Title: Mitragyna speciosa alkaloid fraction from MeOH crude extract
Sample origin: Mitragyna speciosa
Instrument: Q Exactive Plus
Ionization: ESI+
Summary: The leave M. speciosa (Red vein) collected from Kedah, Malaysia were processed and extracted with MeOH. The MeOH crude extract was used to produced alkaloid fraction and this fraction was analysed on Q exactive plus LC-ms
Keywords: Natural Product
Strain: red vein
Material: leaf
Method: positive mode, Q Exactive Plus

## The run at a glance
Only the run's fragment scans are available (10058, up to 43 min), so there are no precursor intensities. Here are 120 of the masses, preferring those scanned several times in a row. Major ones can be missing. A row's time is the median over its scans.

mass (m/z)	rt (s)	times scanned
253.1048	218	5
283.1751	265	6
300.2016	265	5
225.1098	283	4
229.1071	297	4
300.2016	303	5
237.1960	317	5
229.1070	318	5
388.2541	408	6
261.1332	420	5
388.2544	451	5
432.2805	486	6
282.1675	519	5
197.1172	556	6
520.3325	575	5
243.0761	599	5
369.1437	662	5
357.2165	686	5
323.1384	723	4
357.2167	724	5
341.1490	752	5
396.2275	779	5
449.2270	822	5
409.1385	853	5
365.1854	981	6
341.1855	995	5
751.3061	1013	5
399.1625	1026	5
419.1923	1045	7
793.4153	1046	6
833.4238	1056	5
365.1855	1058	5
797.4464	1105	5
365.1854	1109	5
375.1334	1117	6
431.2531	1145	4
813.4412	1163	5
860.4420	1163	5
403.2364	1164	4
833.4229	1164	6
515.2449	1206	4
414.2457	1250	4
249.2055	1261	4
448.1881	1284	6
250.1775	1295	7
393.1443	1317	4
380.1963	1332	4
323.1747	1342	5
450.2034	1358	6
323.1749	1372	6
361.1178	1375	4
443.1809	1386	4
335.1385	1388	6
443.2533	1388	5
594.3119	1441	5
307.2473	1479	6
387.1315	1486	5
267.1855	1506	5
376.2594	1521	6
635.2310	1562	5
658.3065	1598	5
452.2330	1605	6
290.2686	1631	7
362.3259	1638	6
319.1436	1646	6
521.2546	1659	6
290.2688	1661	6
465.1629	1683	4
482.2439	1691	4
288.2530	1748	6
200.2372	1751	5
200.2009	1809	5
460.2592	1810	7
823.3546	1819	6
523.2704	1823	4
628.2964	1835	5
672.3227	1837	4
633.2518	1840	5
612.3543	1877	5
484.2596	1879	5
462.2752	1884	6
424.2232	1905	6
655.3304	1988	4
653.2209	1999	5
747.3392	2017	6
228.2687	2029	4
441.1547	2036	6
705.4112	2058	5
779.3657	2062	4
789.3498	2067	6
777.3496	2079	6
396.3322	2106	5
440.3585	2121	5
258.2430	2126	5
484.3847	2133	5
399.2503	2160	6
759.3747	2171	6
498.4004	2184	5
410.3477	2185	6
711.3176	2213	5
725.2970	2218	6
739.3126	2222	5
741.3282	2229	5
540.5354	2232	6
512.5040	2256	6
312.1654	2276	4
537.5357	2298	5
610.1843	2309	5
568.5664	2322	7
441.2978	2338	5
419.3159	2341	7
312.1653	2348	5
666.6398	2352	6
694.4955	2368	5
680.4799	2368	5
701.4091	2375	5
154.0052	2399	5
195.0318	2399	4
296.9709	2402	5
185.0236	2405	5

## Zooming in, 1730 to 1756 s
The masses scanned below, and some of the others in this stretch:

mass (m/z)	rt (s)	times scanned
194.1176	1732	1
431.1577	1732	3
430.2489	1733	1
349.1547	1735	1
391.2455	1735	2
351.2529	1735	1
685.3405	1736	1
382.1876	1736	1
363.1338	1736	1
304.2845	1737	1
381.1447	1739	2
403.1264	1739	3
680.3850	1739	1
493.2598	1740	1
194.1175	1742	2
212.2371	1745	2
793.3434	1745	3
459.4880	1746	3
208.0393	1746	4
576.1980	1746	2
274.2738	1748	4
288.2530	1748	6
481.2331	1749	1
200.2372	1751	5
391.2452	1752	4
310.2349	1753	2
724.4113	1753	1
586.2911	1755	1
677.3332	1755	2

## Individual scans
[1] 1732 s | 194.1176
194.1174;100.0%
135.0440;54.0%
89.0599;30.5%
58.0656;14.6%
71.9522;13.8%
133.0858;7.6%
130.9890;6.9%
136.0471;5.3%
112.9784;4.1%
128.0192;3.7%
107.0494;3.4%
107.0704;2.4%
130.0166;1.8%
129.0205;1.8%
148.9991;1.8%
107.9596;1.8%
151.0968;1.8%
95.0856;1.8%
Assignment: Ion formula probably C11H16NO2+. The call may need more than this one scan. Confidence 0.84.
Fragment ions: 194.1174 = precursor | 135.0440 = C8H7O2+ (loss of C3H9N) | 107.0494 = C7H7O+ (loss of C4H9NO) | 58.0656 = C3H8N+
Chance of each structure for C11H16NO2 [M]+: 0.11 (4-carboxyphenyl)methyl-trimethylazanium, C[N+](C)(C)Cc1ccc(C(=O)O)cc1 | 0.89 not listed

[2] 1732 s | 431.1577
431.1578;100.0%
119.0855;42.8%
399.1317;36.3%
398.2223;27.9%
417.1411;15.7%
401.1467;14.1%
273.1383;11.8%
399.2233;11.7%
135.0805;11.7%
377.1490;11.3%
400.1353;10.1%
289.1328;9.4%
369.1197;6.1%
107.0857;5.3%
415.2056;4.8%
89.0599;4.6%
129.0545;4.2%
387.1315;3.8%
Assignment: C23H24N2NaO5+; most likely C23H24N2O5 as [M+Na]+. No structure assigned. This ion alone may not settle the call. Confidence 0.80.
Fragment ions: 431.1578 = precursor | 417.1411 = C22H22N2NaO5+ (loss of CH2) | 401.1467 = C22H22N2NaO4+ (loss of CH2O) | 399.1317 = C22H20N2NaO4+ (loss of CH4O) | 387.1315 = C21H20N2NaO4+ (loss of C2H4O) | 369.1197 = C21H18N2NaO3+ (loss of C2H6O2) | 273.1383 = C19H17N2+ | 135.0805 = C9H11O+ | 129.0545 = C6H9O3+ | 119.0855 = C9H11+ | 107.0857 = C8H11+

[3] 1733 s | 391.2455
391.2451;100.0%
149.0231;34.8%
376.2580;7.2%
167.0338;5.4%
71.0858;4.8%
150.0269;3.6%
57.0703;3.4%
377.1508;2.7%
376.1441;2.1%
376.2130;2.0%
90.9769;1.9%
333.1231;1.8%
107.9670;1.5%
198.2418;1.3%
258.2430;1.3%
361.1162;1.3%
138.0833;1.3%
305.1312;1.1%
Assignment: Low-mass fragments fit 71.0858 C5H11+, 57.0703 C4H9+. Formula: undetermined. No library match.

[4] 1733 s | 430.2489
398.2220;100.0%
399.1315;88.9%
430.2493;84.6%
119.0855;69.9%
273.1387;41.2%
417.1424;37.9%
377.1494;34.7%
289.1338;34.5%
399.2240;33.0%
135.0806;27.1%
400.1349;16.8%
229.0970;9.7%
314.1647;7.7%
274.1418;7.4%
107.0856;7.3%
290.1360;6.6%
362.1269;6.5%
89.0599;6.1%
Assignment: Ion formula probably C27H32N3O2+. Confidence 0.57.
Fragment ions: 430.2493 = precursor | 398.2220 = C26H28N3O+ (loss of CH4O) | 314.1647 = C21H20N3+ | 289.1338 = C19H17N2O+ | 273.1387 = C19H17N2+ | 229.0970 = C13H13N2O2+ | 135.0806 = C9H11O+ | 119.0855 = C9H11+ | 107.0856 = C8H11+

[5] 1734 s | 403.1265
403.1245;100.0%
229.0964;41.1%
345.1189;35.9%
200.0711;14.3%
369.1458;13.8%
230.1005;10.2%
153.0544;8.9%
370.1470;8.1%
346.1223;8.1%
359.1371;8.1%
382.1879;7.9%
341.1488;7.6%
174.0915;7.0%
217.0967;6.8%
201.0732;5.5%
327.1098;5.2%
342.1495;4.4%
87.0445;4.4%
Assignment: Ion formula probably C21H20N2NaO5+.

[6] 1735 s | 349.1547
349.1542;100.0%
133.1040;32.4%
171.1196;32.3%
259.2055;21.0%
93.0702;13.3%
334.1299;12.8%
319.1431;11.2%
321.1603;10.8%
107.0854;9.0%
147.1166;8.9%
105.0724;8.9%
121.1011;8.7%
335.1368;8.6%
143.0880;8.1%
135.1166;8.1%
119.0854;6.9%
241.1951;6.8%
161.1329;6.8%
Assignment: Ion formula probably C21H21N2O3+. A better scan would help confirm this.

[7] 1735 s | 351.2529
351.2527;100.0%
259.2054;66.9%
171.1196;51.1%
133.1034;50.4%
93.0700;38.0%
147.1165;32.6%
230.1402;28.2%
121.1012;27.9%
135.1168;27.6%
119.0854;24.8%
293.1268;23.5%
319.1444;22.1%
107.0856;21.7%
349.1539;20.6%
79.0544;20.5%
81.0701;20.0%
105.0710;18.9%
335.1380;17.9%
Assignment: C21H35O4+; most likely C21H34O4 as [M+H]+. No structure assigned. Confidence 0.90.
Fragment ions: 351.2527 = precursor | 259.2054 = C18H27O+ (loss of C3H8O3) | 147.1165 = C11H15+ | 135.1168 = C10H15+ | 121.1012 = C9H13+ | 119.0854 = C9H11+ | 107.0856 = C8H11+ | 93.0700 = C7H9+ | 81.0701 = C6H9+ | 79.0544 = C6H7+

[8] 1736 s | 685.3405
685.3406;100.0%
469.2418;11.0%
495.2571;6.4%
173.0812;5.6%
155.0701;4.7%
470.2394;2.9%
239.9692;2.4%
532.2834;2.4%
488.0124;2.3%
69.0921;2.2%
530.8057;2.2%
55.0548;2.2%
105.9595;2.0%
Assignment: Ion formula probably C32H54NaO14+. Confidence 0.55.
Fragment ions: 685.3406 = precursor | 173.0812 = C8H13O4+ | 155.0701 = C8H11O3+ | 55.0548 = C4H7+

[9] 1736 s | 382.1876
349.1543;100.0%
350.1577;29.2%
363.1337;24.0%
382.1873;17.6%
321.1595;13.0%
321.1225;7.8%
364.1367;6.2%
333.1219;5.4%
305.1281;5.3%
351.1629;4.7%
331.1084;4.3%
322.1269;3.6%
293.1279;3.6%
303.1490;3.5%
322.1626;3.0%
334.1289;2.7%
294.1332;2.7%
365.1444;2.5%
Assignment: Ion formula probably C20H24N5O3+. Confidence 0.54.
Fragment ions: 382.1873 = precursor | 349.1543 = C19H19N5O2+• | 321.1225 = C19H17N2O3+ (loss of CH7N3) | 305.1281 = C19H17N2O2+ (loss of CH7N3O)

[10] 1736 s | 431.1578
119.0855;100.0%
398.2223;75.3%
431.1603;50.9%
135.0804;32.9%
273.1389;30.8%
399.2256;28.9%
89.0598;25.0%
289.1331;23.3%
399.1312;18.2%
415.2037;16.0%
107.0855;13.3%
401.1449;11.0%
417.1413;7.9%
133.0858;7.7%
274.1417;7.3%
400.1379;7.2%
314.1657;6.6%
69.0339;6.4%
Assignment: C23H24N2NaO5+; most likely C23H24N2O5 as [M+Na]+. No structure assigned. This ion alone may not settle the call. Confidence 0.74.
Fragment ions: 431.1603 = precursor | 417.1413 = C22H22N2NaO5+ (loss of CH2) | 399.1312 = C22H20N2NaO4+ (loss of CH4O) | 273.1389 = C19H17N2+ | 135.0804 = C9H11O+ | 119.0855 = C9H11+ | 107.0855 = C8H11+ | 69.0339 = C4H5O+

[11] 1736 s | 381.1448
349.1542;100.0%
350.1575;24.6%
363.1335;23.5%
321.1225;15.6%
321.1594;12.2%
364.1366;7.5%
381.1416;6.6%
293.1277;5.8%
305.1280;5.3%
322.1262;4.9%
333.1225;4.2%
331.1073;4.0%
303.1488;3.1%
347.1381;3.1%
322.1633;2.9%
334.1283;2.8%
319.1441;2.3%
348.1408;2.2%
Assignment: C21H21N2O5+; most likely C21H20N2O5 as [M+H]+. No structure assigned.

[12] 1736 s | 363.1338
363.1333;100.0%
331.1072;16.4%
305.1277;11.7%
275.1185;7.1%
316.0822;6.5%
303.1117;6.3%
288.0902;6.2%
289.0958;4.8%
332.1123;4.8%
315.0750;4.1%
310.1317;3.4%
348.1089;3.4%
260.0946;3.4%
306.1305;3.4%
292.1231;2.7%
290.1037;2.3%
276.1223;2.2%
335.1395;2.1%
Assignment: Ion formula probably C21H19N2O4+. Confidence 0.81.
Fragment ions: 363.1333 = precursor | 348.1089 = C20H16N2O4+• | 335.1395 = C20H19N2O3+ (loss of CO) | 331.1072 = C20H15N2O3+ (loss of CH4O) | 315.0750 = C19H11N2O3+ | 310.1317 = C18H18N2O3+• | 305.1277 = C19H17N2O2+ (loss of C2H2O2) | 303.1117 = C19H15N2O2+ (loss of C2H4O2) | 290.1037 = C18H14N2O2+• | 289.0958 = C18H13N2O2+ (loss of C3H6O2) | 288.0902 = C18H12N2O2+• | 275.1185 = C18H15N2O+ (loss of C3H4O3) | 260.0946 = C17H12N2O+•

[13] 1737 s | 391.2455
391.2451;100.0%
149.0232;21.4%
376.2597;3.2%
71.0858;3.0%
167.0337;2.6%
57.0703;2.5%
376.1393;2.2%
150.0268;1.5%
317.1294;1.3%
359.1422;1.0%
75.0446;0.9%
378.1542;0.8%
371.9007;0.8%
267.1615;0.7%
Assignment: Ion formula probably C21H36NaO5+. The call may need more than this one scan. Confidence 0.69.
Fragment ions: 391.2451 = precursor | 167.0337 = C8H7O4+ | 149.0232 = C8H5O3+ | 71.0858 = C5H11+ | 57.0703 = C4H9+
Chance of each structure for C21H36O5 [M+Na]+: 0.06 1,2r-diacetoxy-4r-hydroxy-n-heptadeca-16-yne, C#CCCCCCCCCCCCC(O)CC(COC(C)=O)OC(C)=O | 0.06 [(2R,4R)-2-acetyloxy-1-hydroxyheptadec-16-yn-4-yl] acetate, C#CCCCCCCCCCCCC(CC(CO)OC(C)=O)OC(C)=O | 0.03 1,4r-diacetoxy-2r-hydroxy-n-heptadec-16-yne, C#CCCCCCCCCCCCC(CC(O)COC(C)=O)OC(C)=O | 0.85 not listed

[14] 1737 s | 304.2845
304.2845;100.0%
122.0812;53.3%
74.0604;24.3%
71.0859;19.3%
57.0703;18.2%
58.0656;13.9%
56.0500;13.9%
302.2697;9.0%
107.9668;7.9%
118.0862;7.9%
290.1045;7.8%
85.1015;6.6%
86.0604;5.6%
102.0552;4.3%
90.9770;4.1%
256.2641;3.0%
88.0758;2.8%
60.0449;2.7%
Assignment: C17H38NO3+; most likely C17H37NO3 as [M+H]+. No structure assigned. Confidence 0.79.
Fragment ions: 304.2845 = precursor | 256.2641 = C16H34NO+ (loss of CH4O2) | 122.0812 = C4H12NO3+ | 118.0862 = C5H12NO2+ | 102.0552 = C4H8NO2+ | 88.0758 = C4H10NO+ | 86.0604 = C4H8NO+ | 85.1015 = C6H13+ | 74.0604 = C3H8NO+ | 71.0859 = C5H11+ | 60.0449 = C2H6NO+ | 58.0656 = C3H8N+ | 57.0703 = C4H9+ | 56.0500 = C3H6N+
Chance of each structure for C17H37NO3 [M+H]+: 0.51 N,N-bis(2-hydroxyethyl)tridecan-1-amine oxide, CCCCCCCCCCCCC[N+]([O-])(CCO)CCO | 0.03 CCCCCCCCCCCC(C)[N+]([O-])(CCO)CCO (in silico) | 0.46 not listed

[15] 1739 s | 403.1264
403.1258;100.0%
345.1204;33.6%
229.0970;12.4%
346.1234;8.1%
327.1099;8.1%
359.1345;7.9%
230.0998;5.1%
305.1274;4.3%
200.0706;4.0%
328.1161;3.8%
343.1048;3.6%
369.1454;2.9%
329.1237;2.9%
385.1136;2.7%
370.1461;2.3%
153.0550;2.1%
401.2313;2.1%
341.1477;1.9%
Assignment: Ion formula probably C21H20N2NaO5+. Confidence 0.72.
Fragment ions: 403.1258 = precursor | 345.1204 = C19H18N2NaO3+ (loss of C2H2O2) | 343.1048 = C19H16N2NaO3+ (loss of C2H4O2) | 327.1099 = C19H16N2NaO2+ (loss of C2H4O3) | 229.0970 = C13H13N2O2+ | 200.0706 = C12H10NO2+ | 153.0550 = C8H9O3+

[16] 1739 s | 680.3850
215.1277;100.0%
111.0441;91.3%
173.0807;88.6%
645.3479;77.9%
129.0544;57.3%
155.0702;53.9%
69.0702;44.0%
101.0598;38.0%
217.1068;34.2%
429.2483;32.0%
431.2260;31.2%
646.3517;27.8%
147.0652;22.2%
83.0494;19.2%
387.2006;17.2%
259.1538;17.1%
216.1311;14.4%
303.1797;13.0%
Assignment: Ion formula probably C32H58NO14+. Confidence 0.89.
Fragment ions: 645.3479 = C32H53O13+ (loss of H2O + NH3) | 431.2260 = C21H35O9+ | 429.2483 = C22H37O8+ | 387.2006 = C19H31O8+ | 303.1797 = C15H27O6+ | 259.1538 = C13H23O5+ | 217.1068 = C10H17O5+ | 215.1277 = C11H19O4+ | 173.0807 = C8H13O4+ | 155.0702 = C8H11O3+ | 147.0652 = C6H11O4+ | 129.0544 = C6H9O3+ | 111.0441 = C6H7O2+ | 101.0598 = C5H9O2+ | 83.0494 = C5H7O+ | 69.0702 = C5H9+

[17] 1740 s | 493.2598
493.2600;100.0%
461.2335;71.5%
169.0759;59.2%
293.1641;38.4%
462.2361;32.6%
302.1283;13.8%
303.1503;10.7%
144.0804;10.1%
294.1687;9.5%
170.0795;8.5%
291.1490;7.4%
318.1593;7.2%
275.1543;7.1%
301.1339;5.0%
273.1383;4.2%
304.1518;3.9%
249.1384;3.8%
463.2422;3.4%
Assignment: Ion formula probably C31H33N4O2+. Confidence 0.81.
Fragment ions: 493.2600 = precursor | 461.2335 = C30H29N4O+ (loss of CH4O) | 318.1593 = C20H20N3O+ | 303.1503 = C20H19N2O+ | 302.1283 = C19H16N3O+ | 301.1339 = C20H17N2O+ | 293.1641 = C19H21N2O+ | 291.1490 = C19H19N2O+ | 275.1543 = C19H19N2+ | 273.1383 = C19H17N2+ | 249.1384 = C17H17N2+ | 169.0759 = C11H9N2+ | 144.0804 = C10H10N+

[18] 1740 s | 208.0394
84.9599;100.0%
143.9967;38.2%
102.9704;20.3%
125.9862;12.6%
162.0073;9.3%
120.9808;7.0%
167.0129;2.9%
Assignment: Reads as calcium adduct ion (CaC7H10N3O2+). Confidence 0.80.

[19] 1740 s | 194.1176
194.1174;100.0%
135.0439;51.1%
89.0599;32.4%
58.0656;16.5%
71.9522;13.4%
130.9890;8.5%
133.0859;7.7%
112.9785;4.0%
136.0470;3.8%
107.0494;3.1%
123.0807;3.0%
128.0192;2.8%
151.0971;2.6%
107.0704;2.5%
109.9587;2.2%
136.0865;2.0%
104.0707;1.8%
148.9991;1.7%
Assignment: The ion is C11H16NO2+. A better scan would help confirm this. Confidence 0.98.
Fragment ions: 194.1174 = precursor | 135.0439 = C8H7O2+ (loss of C3H9N) | 123.0807 = C8H11O+ (loss of C3H5NO) | 107.0494 = C7H7O+ (loss of C4H9NO) | 58.0656 = C3H8N+
Chance of each structure for C11H16NO2 [M]+: 0.37 (4-carboxyphenyl)methyl-trimethylazanium, C[N+](C)(C)Cc1ccc(C(=O)O)cc1 | 0.63 not listed

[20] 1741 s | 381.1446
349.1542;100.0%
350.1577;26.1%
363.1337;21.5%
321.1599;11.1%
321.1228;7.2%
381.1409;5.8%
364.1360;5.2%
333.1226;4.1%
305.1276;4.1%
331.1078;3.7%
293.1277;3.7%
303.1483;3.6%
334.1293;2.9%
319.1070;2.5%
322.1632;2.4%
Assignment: C21H21N2O5+; most likely C21H20N2O5 as [M+H]+. No structure assigned.

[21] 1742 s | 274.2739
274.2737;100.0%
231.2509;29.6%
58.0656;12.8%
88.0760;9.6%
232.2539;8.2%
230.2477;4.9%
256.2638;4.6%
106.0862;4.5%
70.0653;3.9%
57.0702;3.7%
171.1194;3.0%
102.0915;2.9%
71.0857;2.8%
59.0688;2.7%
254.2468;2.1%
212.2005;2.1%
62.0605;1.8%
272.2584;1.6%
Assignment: The ion is C16H36NO2+. Confidence 1.00.
Fragment ions: 274.2737 = precursor | 256.2638 = C16H34NO+ (loss of H2O) | 230.2477 = C14H32NO+ (loss of C2H4O) | 212.2005 = C13H26NO+ | 71.0857 = C5H11+ | 57.0702 = C4H9+

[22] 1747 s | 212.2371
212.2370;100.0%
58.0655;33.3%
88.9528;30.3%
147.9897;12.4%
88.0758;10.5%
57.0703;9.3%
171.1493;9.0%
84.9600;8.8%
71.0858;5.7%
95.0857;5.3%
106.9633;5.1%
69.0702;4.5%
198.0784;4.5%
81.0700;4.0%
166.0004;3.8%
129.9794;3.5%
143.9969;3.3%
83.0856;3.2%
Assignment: Ion formula probably C14H30N+.

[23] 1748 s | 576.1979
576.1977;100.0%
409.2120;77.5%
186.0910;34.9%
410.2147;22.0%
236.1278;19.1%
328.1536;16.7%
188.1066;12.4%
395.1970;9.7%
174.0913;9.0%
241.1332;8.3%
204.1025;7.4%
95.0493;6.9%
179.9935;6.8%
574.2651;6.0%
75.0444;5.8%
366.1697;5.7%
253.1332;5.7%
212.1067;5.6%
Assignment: Low-mass fragments fit 75.0444 C3H7O2+. Formula: undetermined. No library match.

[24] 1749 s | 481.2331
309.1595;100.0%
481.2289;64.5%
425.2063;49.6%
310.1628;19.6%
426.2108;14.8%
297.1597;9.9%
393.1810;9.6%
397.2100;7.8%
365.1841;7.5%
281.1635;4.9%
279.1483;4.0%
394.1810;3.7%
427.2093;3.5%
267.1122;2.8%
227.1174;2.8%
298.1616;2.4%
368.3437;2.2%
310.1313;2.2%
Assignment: Tentative formulas, best first: C19H37N4O8S+ 0.09. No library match.

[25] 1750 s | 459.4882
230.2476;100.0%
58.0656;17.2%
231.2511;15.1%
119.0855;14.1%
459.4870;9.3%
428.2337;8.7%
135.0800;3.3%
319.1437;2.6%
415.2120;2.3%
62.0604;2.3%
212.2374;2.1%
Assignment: Ion formula probably C28H63N2O2+. Confidence 0.71.
Fragment ions: 459.4870 = precursor | 230.2476 = C14H32NO+ | 58.0656 = C3H8N+

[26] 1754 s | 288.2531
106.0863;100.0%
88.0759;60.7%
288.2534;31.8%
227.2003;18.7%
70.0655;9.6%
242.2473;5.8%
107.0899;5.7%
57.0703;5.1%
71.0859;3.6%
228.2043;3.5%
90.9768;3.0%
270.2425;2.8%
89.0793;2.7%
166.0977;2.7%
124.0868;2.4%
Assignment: Lauryl diethanolamide, C16H33NO3, [M+H]+, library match (level 2). SMILES CCCCCCCCCCCC(=O)N(CCO)CCO The spectrum does not place double bonds or branches. Compound class: Fatty Acyls.
Fragment ions: 288.2534 = precursor | 270.2425 = C16H32NO2+ (loss of H2O) | 227.2003 = C14H27O2+ (loss of C2H7NO) | 106.0863 = C4H12NO2+ | 88.0759 = C4H10NO+ | 71.0859 = C5H11+ | 70.0655 = C4H8N+ | 57.0703 = C4H9+

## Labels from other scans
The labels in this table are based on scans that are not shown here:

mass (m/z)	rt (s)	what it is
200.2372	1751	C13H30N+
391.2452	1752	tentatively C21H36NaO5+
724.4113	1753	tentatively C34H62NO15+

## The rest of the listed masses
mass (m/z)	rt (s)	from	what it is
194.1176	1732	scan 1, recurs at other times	tentatively C11H16NO2+ (perhaps background, or a peak's tail)
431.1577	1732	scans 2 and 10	probably C23H24N2O5 [M+Na]+
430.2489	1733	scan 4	tentatively C27H32N3O2+
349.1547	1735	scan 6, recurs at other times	tentatively C21H21N2O3+ (perhaps background, or a peak's tail)
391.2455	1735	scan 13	tentatively C21H36NaO5+
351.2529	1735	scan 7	probably C21H34O4 [M+H]+
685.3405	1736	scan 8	tentatively C32H54NaO14+
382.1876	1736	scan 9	tentatively C20H24N5O3+
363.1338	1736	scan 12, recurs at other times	tentatively C21H19N2O4+ (perhaps background, or a peak's tail)
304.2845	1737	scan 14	probably C17H37NO3 [M+H]+
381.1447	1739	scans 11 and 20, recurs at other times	probably C21H20N2O5 [M+H]+ (perhaps background, or a peak's tail)
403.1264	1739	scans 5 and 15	tentatively C21H20N2NaO5+
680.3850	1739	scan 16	tentatively C32H58NO14+
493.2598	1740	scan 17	tentatively C31H33N4O2+
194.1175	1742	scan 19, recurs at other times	probably C11H16NO2+ (perhaps background, or a peak's tail)
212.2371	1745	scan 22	tentatively C14H30N+
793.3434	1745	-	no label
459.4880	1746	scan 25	tentatively C28H63N2O2+
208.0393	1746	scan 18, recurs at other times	probably a calcium adduct ion (perhaps background, or a peak's tail)
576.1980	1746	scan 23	no label
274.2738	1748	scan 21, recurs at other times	C16H36NO2+ (perhaps background, or a peak's tail)
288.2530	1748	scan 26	putatively Lauryl diethanolamide or an isomer, C16H33NO3 [M+H]+, usually a lab contaminant
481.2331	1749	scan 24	no label
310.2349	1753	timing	probably [M+Na]+ of the molecule that gives 288.2530 (putatively Lauryl diethanolamide or an isomer), usually a lab contaminant
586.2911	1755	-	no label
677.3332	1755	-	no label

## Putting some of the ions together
- At 1748 s, 2 masses probably come from one molecule, putatively Lauryl diethanolamide or an isomer (C16H33NO3), usually a lab contaminant: 288.2530 [M+H]+ and 310.2349 [M+Na]+.